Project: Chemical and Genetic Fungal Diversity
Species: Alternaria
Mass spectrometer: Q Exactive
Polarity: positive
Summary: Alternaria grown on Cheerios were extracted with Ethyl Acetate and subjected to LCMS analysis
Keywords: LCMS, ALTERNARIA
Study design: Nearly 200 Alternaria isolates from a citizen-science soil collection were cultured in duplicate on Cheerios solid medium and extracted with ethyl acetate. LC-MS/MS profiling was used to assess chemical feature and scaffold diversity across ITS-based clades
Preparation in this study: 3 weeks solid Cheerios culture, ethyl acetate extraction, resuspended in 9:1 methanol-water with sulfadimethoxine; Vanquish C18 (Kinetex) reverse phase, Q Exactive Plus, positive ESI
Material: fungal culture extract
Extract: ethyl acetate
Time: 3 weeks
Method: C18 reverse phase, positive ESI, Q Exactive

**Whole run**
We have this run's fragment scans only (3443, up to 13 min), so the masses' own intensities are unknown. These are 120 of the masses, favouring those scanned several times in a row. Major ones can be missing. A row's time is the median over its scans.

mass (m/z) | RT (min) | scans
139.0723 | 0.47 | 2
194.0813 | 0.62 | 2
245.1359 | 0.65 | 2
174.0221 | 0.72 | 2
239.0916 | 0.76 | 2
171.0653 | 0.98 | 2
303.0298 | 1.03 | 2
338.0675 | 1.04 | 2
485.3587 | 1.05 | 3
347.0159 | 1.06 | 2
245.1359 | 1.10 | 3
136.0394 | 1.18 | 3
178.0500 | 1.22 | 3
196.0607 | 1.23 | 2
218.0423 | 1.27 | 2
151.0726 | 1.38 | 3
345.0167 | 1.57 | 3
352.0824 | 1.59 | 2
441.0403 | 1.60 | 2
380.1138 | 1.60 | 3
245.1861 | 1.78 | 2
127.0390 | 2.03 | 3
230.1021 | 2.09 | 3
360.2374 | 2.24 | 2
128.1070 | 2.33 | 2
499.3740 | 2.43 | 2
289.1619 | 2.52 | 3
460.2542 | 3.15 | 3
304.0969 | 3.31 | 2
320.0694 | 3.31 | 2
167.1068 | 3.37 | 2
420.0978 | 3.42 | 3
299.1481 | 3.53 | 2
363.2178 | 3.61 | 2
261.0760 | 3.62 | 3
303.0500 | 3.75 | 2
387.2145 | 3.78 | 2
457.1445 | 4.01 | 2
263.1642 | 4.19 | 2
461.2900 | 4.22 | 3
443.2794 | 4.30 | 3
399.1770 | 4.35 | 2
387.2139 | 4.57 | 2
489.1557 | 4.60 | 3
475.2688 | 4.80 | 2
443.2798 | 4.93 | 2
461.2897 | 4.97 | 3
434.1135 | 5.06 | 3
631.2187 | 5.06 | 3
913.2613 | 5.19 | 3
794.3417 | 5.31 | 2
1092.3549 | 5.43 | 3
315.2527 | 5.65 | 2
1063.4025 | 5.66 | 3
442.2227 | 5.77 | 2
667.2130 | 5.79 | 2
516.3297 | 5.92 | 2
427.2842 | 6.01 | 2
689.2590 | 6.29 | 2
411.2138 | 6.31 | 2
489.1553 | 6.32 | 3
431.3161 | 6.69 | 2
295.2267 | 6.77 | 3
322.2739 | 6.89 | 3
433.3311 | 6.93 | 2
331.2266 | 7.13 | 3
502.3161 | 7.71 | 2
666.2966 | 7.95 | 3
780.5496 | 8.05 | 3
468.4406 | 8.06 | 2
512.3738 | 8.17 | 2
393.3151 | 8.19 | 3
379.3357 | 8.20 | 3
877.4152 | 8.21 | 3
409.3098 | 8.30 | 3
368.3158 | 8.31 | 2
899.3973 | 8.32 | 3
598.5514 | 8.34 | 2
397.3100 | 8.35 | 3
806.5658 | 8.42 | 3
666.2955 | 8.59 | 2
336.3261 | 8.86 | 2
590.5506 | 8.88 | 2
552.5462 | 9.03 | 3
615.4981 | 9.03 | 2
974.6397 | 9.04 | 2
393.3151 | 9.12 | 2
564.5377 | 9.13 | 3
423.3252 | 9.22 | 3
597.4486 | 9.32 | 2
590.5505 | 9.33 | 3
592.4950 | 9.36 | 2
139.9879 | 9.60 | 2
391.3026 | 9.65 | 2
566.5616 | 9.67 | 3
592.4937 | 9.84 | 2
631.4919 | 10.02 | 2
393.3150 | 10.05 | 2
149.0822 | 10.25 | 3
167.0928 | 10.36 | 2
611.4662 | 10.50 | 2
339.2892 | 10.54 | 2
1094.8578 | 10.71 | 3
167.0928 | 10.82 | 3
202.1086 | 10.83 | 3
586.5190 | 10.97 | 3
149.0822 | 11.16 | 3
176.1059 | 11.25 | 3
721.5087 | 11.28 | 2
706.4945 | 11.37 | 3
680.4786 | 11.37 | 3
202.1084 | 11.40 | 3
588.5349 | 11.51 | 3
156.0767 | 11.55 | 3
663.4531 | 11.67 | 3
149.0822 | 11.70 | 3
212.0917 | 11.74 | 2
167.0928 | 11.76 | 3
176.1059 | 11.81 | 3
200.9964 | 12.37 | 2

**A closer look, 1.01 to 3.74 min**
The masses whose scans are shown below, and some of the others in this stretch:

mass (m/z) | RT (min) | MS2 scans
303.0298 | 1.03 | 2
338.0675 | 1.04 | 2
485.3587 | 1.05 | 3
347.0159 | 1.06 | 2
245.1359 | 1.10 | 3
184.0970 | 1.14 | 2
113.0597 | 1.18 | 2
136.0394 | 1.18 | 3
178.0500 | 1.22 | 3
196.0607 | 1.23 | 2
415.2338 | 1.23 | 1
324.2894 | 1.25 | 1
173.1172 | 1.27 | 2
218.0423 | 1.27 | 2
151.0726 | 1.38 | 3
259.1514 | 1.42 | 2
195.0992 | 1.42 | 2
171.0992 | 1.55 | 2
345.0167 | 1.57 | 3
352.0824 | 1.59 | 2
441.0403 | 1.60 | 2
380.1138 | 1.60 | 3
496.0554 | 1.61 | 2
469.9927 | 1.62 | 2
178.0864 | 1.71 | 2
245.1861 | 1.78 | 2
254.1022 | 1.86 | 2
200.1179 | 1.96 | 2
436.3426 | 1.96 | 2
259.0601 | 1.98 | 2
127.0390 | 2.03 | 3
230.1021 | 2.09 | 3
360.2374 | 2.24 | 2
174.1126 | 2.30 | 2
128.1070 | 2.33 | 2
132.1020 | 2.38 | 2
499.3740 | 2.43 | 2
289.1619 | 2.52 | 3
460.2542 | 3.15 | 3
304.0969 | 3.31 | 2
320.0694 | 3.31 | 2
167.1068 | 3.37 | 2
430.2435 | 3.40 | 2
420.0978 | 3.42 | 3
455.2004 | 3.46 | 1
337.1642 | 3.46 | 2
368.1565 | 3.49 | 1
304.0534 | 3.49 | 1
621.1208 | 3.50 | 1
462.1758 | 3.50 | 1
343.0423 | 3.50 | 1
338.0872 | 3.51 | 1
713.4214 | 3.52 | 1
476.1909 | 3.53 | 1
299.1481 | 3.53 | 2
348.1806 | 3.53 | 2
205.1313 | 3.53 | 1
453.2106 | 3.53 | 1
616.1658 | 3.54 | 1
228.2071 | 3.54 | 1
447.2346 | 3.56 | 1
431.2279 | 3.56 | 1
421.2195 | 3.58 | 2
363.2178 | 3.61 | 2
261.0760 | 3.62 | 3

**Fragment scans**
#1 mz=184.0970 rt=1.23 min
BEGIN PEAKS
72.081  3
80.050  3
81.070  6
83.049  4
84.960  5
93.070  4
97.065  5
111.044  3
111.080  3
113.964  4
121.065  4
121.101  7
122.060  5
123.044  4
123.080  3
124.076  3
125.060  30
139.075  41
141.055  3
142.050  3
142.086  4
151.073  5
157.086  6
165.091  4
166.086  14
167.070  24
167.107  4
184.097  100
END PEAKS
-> Ion C9H14NO3+, likely [M+H]+ of C9H13NO3; structure open. (p = 0.93).
Peaks:
- 184.097 precursor
- 167.070 C9H11O3+ loss of NH3
- 166.086 C9H12NO2+ loss of H2O
- 157.086 C8H13O3+ loss of HCN
- 142.086 C7H12NO2+ loss of C2H2O
- 142.050 C6H8NO3+ loss of C3H6
- 141.055 C7H9O3+ loss of C2H5N
- 139.075 C8H11O2+ loss of CH3NO
- 125.060 C7H9O2+ loss of C2H5NO
- 124.076 C7H10NO+ loss of C2H4O2
- 123.080 C8H11O+ loss of CH3NO2
- 123.044 C7H7O2+ loss of C2H7NO
- 122.060 C7H8NO+ loss of C2H6O2
- 121.065 C8H9O+ loss of CH5NO2
- 111.080 C7H11O+ loss of C2H3NO2
- 111.044 C6H7O2+ loss of C3H7NO
- 97.065 C6H9O+ loss of C3H5NO2
- 93.070 C7H9+ loss of C2H5NO3
- 83.049 C5H7O+
- 81.070 C6H9+
- 80.050 C5H6N+
- 72.081 C4H10N+
Structure candidates for C9H13NO3 [M+H]+, most likely first:
- 3-Aipta, CC(=O)C1=C(O)C(C(C)C)NC1=O (0.20)
- something else (0.80)

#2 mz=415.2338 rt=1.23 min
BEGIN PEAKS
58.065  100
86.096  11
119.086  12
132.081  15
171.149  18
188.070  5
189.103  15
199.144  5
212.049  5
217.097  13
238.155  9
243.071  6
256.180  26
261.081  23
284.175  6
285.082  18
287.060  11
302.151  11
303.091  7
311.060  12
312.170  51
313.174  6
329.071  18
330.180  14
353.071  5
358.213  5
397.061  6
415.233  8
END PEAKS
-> Formula C22H30N4O4, ion [M+H]+. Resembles Tentoxin (CC(C)CC1NC(=O)C(C)N(C)C(=O)CNC(=O)C(=Cc2ccccc2)N(C)C1=O) but not peak for peak; possibly an isomer.
Peaks:
- 415.233 precursor
- 358.213 C20H28N3O3+ loss of C2H3NO
- 312.170 C18H22N3O2+
- 302.151 C16H20N3O3+
- 284.175 C17H22N3O+
- 256.180 C16H22N3+
- 238.155 C12H20N3O2+
- 217.097 C12H13N2O2+
- 199.144 C10H19N2O2+
- 189.103 C11H13N2O+
- 188.070 C11H10NO2+
- 171.149 C9H19N2O+
- 132.081 C9H10N+
- 86.096 C5H12N+
- 58.065 C3H8N+

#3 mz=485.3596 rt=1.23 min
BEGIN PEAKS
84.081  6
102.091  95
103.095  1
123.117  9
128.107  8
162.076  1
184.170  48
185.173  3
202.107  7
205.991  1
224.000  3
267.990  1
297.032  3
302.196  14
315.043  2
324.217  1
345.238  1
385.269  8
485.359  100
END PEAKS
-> Ion C26H49N2O6+, likely [M+H]+ of C26H48N2O6; structure open. (p = 0.98).
Peaks:
- 485.359 precursor
- 385.269 C20H37N2O5+
- 302.196 C15H28NO5+
- 202.107 C9H16NO4+
- 184.170 C11H22NO+
- 128.107 C7H14NO+
- 123.117 C9H15+
- 102.091 C5H12NO+
- 84.081 C5H10N+
Structure candidates for C26H48N2O6 [M+H]+, most likely first:
- CC1(C)CC(OC(=O)CCC(=O)OC2CC(C)(C)N(CCO)C(C)(C)C2)CC(C)(C)N1CCO (0.49)
- CCON1C(C)(C)CC(OC(=O)CCC(=O)OC2CC(C)(C)N(OCC)C(C)(C)C2)CC1(C)C (0.05)
- something else (0.46)

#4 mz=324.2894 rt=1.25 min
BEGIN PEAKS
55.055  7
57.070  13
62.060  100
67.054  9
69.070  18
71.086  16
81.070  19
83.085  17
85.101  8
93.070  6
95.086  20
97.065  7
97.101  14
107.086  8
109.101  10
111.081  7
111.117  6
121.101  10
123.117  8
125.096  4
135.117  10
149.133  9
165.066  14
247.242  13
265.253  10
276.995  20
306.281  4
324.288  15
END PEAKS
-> Lipid: NAE 18:2 (C20H37NO2, [M+H]+). The chain is known only by its carbons and double bonds.
Peaks:
- 324.288 precursor
- 265.253 C18H33O+ loss of C2H5NO
- 247.242 C18H31+ loss of C2H7NO2
- 149.133 C11H17+
- 135.117 C10H15+
- 123.117 C9H15+
- 121.101 C9H13+
- 111.117 C8H15+
- 111.081 C7H11O+
- 109.101 C8H13+
- 107.086 C8H11+
- 97.101 C7H13+
- 97.065 C6H9O+
- 95.086 C7H11+
- 93.070 C7H9+
- 85.101 C6H13+
- 83.085 C6H11+
- 81.070 C6H9+
- 71.086 C5H11+
- 69.070 C5H9+
- 67.054 C5H7+
- 62.060 C2H8NO+
- 57.070 C4H9+
- 55.055 C4H7+

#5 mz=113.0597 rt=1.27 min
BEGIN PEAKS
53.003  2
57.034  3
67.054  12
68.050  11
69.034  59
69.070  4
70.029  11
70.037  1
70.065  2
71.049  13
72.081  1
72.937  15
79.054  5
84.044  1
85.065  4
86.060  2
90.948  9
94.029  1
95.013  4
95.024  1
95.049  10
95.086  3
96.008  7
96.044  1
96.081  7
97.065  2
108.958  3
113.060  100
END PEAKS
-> Ion formula C6H9O2+; adduct and structure open. Possibly formed in the source. (p = 1.00).
Peaks:
- 113.060 precursor
- 95.049 C6H7O+ loss of H2O
- 85.065 C5H9O+ loss of CO
- 71.049 C4H7O+ loss of C2H2O
- 69.070 C5H9+ loss of CO2
- 69.034 C4H5O+ loss of C2H4O
- 67.054 C5H7+ loss of CH2O2
- 57.034 C3H5O+ loss of C3H4O

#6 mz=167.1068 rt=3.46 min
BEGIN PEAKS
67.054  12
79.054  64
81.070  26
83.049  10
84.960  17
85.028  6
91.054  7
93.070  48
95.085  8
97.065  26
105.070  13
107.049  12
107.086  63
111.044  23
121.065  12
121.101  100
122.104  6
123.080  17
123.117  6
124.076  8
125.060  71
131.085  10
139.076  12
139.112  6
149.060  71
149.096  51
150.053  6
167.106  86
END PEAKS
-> Ion C10H15O2+, likely [M+H]+ of C10H14O2; structure open. (p = 0.78).
Peaks:
- 167.106 precursor
- 149.096 C10H13O+ loss of H2O
- 139.112 C9H15O+ loss of CO
- 139.076 C8H11O2+ loss of C2H4
- 131.085 C10H11+ loss of 2 H2O
- 125.060 C7H9O2+ loss of C3H6
- 123.117 C9H15+ loss of CO2
- 123.080 C8H11O+ loss of C2H4O
- 121.101 C9H13+ loss of CH2O2
- 121.065 C8H9O+ loss of C2H6O
- 111.044 C6H7O2+ loss of C4H8
- 107.086 C8H11+ loss of C2H4O2
- 107.049 C7H7O+ loss of C3H8O
- 105.070 C8H9+ loss of C2H6O2
- 97.065 C6H9O+ loss of C4H6O
- 95.085 C7H11+ loss of C3H4O2
- 93.070 C7H9+ loss of C3H6O2
- 91.054 C7H7+ loss of C3H8O2
- 85.028 C4H5O2+ loss of C6H10
- 83.049 C5H7O+ loss of C5H8O
- 81.070 C6H9+ loss of C4H6O2
- 79.054 C6H7+ loss of C4H8O2
- 67.054 C5H7+

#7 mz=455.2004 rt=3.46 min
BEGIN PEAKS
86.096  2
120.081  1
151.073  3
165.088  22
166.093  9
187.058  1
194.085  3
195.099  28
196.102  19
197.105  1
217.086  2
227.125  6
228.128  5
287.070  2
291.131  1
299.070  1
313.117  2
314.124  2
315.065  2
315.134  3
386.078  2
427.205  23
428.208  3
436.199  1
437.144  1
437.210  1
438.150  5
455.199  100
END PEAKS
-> Mass differences fit CO to 427.205. Fragments with one fitting formula: 120.081 C8H10N+, 86.096 C5H12N+. Formula: undetermined. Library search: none.

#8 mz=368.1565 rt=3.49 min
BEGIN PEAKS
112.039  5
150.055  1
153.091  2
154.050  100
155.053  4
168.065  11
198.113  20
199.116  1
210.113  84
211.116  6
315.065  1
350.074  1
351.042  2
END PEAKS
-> Fragments with one fitting formula: 168.065 C8H10NO3+, 154.050 C7H8NO3+. Formula: undetermined. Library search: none.

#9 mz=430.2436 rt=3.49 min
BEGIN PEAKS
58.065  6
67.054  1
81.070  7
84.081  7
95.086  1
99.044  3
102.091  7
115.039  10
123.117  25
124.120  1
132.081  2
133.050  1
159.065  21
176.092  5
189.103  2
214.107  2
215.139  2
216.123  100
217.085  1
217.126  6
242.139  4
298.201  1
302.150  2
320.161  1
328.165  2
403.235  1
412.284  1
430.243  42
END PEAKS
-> Likely COC(=O)CCC(=O)OCCN1C(C)(C)CC(OC(=O)CCC(=O)OC)CC1(C)C (C21H35NO8, [M+H]+). (p = 0.77). Class: Carboxylic acids and derivatives.
Peaks:
- 430.243 precursor
- 242.139 C12H20NO4+
- 216.123 C10H18NO4+
- 176.092 C7H14NO4+
- 159.065 C7H11O4+ (*CCOC(=O)CCC(=O)OC)
- 123.117 C9H15+
- 115.039 C5H7O3+ (*C(=O)CCC(=O)OC)
- 102.091 C5H12NO+
- 84.081 C5H10N+ tetrahydropyridinium (piperidine type)
- 81.070 C6H9+
- 58.065 C3H8N+
Structure candidates for C21H35NO8 [M+H]+, most likely first:
- COC(=O)CCC(=O)OCCN1C(C)(C)CC(OC(=O)CCC(=O)OC)CC1(C)C (0.77)
- something else (0.23)

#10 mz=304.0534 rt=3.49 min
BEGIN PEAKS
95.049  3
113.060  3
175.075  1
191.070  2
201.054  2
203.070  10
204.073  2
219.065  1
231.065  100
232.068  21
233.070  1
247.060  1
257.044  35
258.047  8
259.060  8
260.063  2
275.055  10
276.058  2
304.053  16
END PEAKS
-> Tentative composition C15H11O7+. The selected precursor is its M+1 isotope peak. (p = 0.74)

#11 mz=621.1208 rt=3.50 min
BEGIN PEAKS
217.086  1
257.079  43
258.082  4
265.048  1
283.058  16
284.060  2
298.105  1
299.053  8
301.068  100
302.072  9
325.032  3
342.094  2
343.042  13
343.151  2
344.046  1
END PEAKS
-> Tentative composition C29H26NaO14+. This ion alone may not settle the call. (p = 0.64).
Peaks:
- 343.042 C15H12NaO8+
- 301.068 C14H14NaO6+
- 299.053 C14H12NaO6+
- 283.058 C14H12NaO5+
- 257.079 C13H14NaO4+

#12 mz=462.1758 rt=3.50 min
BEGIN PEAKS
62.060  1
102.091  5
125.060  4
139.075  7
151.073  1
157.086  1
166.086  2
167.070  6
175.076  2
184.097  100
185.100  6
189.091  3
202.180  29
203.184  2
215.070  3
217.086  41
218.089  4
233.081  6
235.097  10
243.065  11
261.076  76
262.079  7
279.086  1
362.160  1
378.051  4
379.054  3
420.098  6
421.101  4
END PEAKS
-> Ion C23H28NO9+, likely [M+H]+ of C23H27NO9; structure open. (p = 0.81).
Peaks:
- 261.076 C14H13O5+
- 243.065 C14H11O4+
- 235.097 C13H15O4+
- 233.081 C13H13O4+
- 217.086 C13H13O3+
- 184.097 C9H14NO3+
- 167.070 C9H11O3+
- 139.075 C8H11O2+
- 102.091 C5H12NO+

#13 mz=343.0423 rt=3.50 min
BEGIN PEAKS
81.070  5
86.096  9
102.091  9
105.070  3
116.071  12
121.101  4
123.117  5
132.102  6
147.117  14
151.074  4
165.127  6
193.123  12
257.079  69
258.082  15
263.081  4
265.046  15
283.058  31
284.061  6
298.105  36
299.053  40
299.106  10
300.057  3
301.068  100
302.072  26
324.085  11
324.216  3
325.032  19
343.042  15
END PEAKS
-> Ion C15H12NaO8+, likely [M+Na]+ of C15H12O8; structure open. Some main peaks are unassigned, so the spectrum may be mixed.

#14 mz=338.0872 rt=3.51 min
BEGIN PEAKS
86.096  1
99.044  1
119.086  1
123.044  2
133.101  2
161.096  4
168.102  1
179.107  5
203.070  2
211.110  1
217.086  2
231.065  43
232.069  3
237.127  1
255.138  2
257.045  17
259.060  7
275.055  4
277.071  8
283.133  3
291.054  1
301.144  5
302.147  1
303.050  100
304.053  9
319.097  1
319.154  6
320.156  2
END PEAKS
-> Appears at about the same time as scan 13, and the two masses fit one molecule, C15H12O8, as [M+Na]+ there and [M+NH4]+ here. [M+NH4]+ of C15H12O8; a weak lead is alternarian acid, COc1cc(O)c(C(=O)O)c(-c2c(C)cc(C(=O)O)oc2=O)c1 or something close to it. (p = 0.62).
Peaks:
- 303.050 C15H11O7+ loss of H2O + NH3
- 277.071 C14H13O6+ loss of CH3NO2
- 259.060 C14H11O5+ loss of CH5NO3
- 257.045 C14H9O5+
- 231.065 C13H11O4+
- 161.096 C11H13O+
Structure candidates for C15H12O8 [M+NH4]+, most likely first:
- alternarian acid, COc1cc(O)c(C(=O)O)c(-c2c(C)cc(C(=O)O)oc2=O)c1 (0.41)
- COc1cc(O)cc(-c2c(C)cc(C(=O)O)oc2=O)c1C(=O)O (0.06)
- COc1cc(O)c2c(=O)oc(C(=O)O)c(C(C)=CC(=O)O)c2c1 (0.05)
- COc1cc(O)c(C(=O)O)c(-c2c(C)cc(=O)oc2C(=O)O)c1 (0.03)
- something else (0.45)

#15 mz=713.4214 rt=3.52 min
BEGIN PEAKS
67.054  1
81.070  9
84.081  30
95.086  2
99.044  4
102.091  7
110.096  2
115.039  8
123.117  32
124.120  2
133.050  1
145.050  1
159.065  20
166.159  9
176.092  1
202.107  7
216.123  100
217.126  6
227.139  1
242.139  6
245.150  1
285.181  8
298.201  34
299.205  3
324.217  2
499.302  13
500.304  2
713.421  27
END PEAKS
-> Tentative composition C36H61N2O12+. (p = 0.67).
Peaks:
- 713.421 precursor
- 499.302 C25H43N2O8+
- 298.201 C16H28NO4+
- 285.181 C14H25N2O4+
- 242.139 C12H20NO4+
- 216.123 C10H18NO4+
- 202.107 C9H16NO4+
- 166.159 C11H20N+
- 159.065 C7H11O4+
- 123.117 C9H15+
- 115.039 C5H7O3+
- 102.091 C5H12NO+
- 84.081 C5H10N+
- 81.070 C6H9+

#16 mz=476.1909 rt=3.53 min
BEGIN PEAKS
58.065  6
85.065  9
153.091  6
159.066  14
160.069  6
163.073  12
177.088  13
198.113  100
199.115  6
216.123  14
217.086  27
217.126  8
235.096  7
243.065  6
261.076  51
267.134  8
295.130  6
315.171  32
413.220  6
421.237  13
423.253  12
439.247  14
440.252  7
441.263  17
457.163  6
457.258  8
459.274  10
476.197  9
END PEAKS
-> Tentative composition C24H30NO9+. (p = 0.56).
Peaks:
- 261.076 C14H13O5+
- 243.065 C14H11O4+
- 235.096 C13H15O4+
- 217.086 C13H13O3+
- 216.123 C10H18NO4+
- 198.113 C10H16NO3+
- 159.066 C7H11O4+
- 153.091 C9H13O2+
- 85.065 C5H9O+
- 58.065 C3H8N+

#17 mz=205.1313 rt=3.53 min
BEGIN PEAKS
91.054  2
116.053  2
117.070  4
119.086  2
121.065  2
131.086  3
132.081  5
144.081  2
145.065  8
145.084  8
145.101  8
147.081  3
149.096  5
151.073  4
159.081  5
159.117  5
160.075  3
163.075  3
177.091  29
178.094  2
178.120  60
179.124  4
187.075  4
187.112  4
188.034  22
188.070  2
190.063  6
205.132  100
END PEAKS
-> Tentative composition C10H18N2NaO+. A better scan would help confirm this.

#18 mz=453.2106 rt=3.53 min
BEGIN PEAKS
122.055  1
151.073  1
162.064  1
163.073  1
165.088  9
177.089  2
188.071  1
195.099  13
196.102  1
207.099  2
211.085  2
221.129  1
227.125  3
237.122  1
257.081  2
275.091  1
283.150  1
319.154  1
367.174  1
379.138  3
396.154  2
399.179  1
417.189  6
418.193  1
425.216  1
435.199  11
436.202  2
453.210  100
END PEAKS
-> Ion C21H34NaO9+, likely [M+Na]+ of C21H34O9; structure open. A better scan would help confirm this. (p = 0.84).
Peaks:
- 453.210 precursor
- 435.199 C21H32NaO8+ loss of H2O
- 425.216 C20H34NaO8+ loss of CO
- 367.174 C17H28NaO7+ loss of C4H6O2
- 319.154 C18H23O5+
- 227.125 C10H20NaO4+
- 207.099 C10H16NaO3+
- 195.099 C9H16NaO3+
- 177.089 C9H14NaO2+
- 165.088 C8H14NaO2+
- 163.073 C8H12NaO2+
- 151.073 C7H12NaO2+

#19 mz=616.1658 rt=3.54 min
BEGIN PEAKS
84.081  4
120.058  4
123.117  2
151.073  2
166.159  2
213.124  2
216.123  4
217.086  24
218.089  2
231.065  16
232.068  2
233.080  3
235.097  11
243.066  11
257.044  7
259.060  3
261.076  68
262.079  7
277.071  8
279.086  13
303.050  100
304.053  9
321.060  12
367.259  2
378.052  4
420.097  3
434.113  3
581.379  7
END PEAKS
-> Ion C29H30NO14+, likely [M+NH4]+ of C29H26O14; structure open. A better scan would help confirm this. (p = 0.79).
Peaks:
- 321.060 C15H13O8+
- 303.050 C15H11O7+
- 279.086 C14H15O6+
- 277.071 C14H13O6+
- 261.076 C14H13O5+
- 257.044 C14H9O5+
- 243.066 C14H11O4+
- 235.097 C13H15O4+
- 231.065 C13H11O4+
- 217.086 C13H13O3+
- 216.123 C10H18NO4+

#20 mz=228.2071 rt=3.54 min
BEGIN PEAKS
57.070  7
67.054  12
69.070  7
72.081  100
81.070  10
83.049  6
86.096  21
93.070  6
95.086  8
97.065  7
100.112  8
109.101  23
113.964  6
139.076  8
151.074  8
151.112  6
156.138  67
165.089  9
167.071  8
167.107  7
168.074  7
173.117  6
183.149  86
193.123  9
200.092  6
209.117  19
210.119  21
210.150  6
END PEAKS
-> Ion formula C12H26N3O+; adduct and structure open. A better scan would help confirm this. (p = 0.94).
Peaks:
- 183.149 C10H19N2O+ loss of C2H7N
- 156.138 C9H18NO+ loss of C3H8N2
- 109.101 C8H13+
- 100.112 C6H14N+
- 97.065 C6H9O+
- 95.086 C7H11+
- 93.070 C7H9+
- 86.096 C5H12N+
- 83.049 C5H7O+
- 81.070 C6H9+
- 72.081 C4H10N+
- 69.070 C5H9+
- 67.054 C5H7+
- 57.070 C4H9+

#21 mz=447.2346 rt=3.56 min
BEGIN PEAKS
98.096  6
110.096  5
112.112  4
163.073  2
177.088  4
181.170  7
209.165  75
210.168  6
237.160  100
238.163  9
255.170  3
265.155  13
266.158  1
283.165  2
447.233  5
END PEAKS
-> Fragments with one fitting formula: 110.096 C7H12N+, 98.096 C6H12N+. Formula: undetermined. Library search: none.

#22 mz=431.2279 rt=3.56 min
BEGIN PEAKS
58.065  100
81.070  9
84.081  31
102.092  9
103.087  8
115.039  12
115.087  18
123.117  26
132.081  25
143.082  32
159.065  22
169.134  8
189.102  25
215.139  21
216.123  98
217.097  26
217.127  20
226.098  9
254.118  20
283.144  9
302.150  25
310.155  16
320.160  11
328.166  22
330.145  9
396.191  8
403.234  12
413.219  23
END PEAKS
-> Appears at about the same time as scan 18, and together they fit one molecule, C21H34O9, as [M+Na]+ there and [M+H]+ here. From this scan alone: Tentative composition C22H31N4O5+. (p = 0.56).
Peaks:
- 413.219 C22H29N4O4+ loss of H2O
- 403.234 C21H31N4O4+ loss of CO
- 396.191 C22H26N3O4+ loss of H2O + NH3
- 330.145 C17H20N3O4+
- 328.166 C18H22N3O3+
- 320.160 C16H22N3O4+
- 310.155 C18H20N3O2+
- 302.150 C16H20N3O3+
- 283.144 C17H19N2O2+
- 254.118 C16H16NO2+
- 226.098 C13H12N3O+
- 217.097 C12H13N2O2+
- 216.123 C10H18NO4+
- 215.139 C10H19N2O3+
- 189.102 C11H13N2O+
- 169.134 C9H17N2O+
- 159.065 C7H11O4+
- 143.082 C6H11N2O2+
- 132.081 C9H10N+
- 123.117 C9H15+
- 115.087 C5H11N2O+
- 115.039 C5H7O3+
- 103.087 C4H11N2O+
- 102.092 C5H12NO+
- 84.081 C5H10N+
- 81.070 C6H9+
- 58.065 C3H8N+

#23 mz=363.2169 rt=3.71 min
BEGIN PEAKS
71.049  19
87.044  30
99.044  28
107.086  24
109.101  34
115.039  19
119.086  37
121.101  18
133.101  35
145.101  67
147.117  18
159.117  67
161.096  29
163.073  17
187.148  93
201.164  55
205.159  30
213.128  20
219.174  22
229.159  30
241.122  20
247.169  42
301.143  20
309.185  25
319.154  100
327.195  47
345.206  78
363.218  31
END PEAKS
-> Ion formula C21H31O5+; adduct and structure open. (p = 1.00).
Peaks:
- 363.218 precursor
- 345.206 C21H29O4+ loss of H2O
- 327.195 C21H27O3+ loss of 2 H2O
- 319.154 C18H23O5+ loss of C3H8
- 309.185 C21H25O2+ loss of 3 H2O
- 301.143 C18H21O4+
- 247.169 C16H23O2+
- 229.159 C16H21O+
- 219.174 C15H23O+
- 213.128 C15H17O+
- 205.159 C14H21O+
- 201.164 C15H21+
- 187.148 C14H19+
- 161.096 C11H13O+
- 159.117 C12H15+
- 147.117 C11H15+
- 145.101 C11H13+
- 133.101 C10H13+
- 121.101 C9H13+
- 119.086 C9H11+
- 115.039 C5H7O3+
- 109.101 C8H13+
- 107.086 C8H11+
- 99.044 C5H7O2+
- 87.044 C4H7O2+
- 71.049 C4H7O+

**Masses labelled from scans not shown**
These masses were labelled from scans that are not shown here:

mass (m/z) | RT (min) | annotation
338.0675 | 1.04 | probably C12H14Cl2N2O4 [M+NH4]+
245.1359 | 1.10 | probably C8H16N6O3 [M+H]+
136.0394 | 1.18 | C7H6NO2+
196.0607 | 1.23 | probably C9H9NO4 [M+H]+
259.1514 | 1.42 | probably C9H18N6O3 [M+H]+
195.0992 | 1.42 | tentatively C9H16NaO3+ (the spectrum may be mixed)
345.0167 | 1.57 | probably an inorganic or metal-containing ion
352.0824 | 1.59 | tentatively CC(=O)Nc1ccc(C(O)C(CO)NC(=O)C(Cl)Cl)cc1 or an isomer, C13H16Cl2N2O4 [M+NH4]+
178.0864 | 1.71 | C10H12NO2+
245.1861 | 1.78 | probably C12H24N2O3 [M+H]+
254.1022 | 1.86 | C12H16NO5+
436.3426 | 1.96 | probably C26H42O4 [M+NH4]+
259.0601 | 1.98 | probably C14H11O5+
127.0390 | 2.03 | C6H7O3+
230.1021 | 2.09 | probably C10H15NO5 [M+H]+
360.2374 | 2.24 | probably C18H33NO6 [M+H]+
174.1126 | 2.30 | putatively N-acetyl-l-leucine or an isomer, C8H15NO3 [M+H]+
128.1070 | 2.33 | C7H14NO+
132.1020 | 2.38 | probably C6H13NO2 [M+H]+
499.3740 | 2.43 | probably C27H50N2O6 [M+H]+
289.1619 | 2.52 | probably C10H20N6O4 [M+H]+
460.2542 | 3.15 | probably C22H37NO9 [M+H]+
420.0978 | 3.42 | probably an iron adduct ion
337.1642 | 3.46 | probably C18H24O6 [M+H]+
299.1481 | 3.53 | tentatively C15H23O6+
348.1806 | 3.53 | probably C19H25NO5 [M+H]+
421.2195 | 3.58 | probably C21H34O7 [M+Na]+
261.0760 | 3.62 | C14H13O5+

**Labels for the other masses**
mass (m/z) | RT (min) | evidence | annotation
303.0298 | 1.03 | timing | probably [M+H-H2O]+ of the molecule that gives 338.0675 (C12H14Cl2N2O4)
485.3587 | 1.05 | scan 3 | probably C26H48N2O6 [M+H]+
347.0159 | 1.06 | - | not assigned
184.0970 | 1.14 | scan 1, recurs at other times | probably C9H13NO3 [M+H]+ (perhaps background, or a peak's tail)
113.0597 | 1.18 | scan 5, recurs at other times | C6H9O2+ (perhaps background, or a peak's tail)
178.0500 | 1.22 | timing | probably [M+H-H2O]+ of the molecule that gives 196.0607 (C9H9NO4)
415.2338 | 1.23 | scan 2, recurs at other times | tentatively Tentoxin or an isomer, C22H30N4O4 [M+H]+ (perhaps background, or a peak's tail)
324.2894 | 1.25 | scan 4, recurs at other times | NAE 18:2, C20H37NO2 [M+H]+ (perhaps background, or a peak's tail)
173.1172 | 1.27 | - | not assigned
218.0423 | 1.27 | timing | probably [M+Na]+ of the molecule that gives 196.0607 (C9H9NO4)
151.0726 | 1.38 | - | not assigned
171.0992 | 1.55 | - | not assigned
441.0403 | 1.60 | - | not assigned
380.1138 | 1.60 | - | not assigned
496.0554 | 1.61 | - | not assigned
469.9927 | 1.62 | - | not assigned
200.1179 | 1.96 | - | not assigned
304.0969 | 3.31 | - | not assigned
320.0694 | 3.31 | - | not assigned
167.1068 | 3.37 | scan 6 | probably C10H14O2 [M+H]+
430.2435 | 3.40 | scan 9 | likely COC(=O)CCC(=O)OCCN1C(C)(C)CC(OC(=O)CCC(=O)OC)CC1(C)C, C21H35NO8 [M+H]+, usually a lab contaminant
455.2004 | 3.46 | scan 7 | not assigned
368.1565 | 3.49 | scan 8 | not assigned
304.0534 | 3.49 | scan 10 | perhaps an isotope peak of C15H11O7+
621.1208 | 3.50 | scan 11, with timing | probably [M+Na]+ of the molecule that gives 616.1658 (C29H26O14)
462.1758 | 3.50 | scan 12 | probably C23H27NO9 [M+H]+
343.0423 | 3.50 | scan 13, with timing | probably [M+Na]+ of the molecule that gives 338.0872 (tentatively alternarian acid or an isomer)
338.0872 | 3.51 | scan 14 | tentatively alternarian acid or an isomer, C15H12O8 [M+NH4]+
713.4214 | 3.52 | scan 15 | tentatively C36H61N2O12+
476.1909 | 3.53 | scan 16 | tentatively C24H30NO9+
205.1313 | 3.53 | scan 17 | tentatively C10H18N2NaO+
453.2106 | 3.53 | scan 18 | probably C21H34O9 [M+Na]+
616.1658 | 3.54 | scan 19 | probably C29H26O14 [M+NH4]+
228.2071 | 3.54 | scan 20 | probably C12H26N3O+
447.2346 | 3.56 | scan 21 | not assigned
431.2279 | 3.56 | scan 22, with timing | tentatively C22H31N4O5+, though it may just be [M+H]+ of the molecule that gives 453.2106 (C21H34O9)
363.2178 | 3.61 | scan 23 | C21H31O5+

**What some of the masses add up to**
- At 1.04 min, 2 masses probably come from one molecule, C12H14Cl2N2O4: 338.0675 [M+NH4]+ and 303.0298 [M+H-H2O]+.
- At 1.23 min, 3 masses probably come from one molecule, C9H9NO4: 196.0607 [M+H]+, 218.0423 [M+Na]+ and 178.0500 [M+H-H2O]+.
- At 3.51 min, 2 masses probably come from one molecule, tentatively alternarian acid or an isomer (C15H12O8): 338.0872 [M+NH4]+ and 343.0423 [M+Na]+.
- At 3.54 min, 2 masses probably come from one molecule, C29H26O14: 616.1658 [M+NH4]+ and 621.1208 [M+Na]+.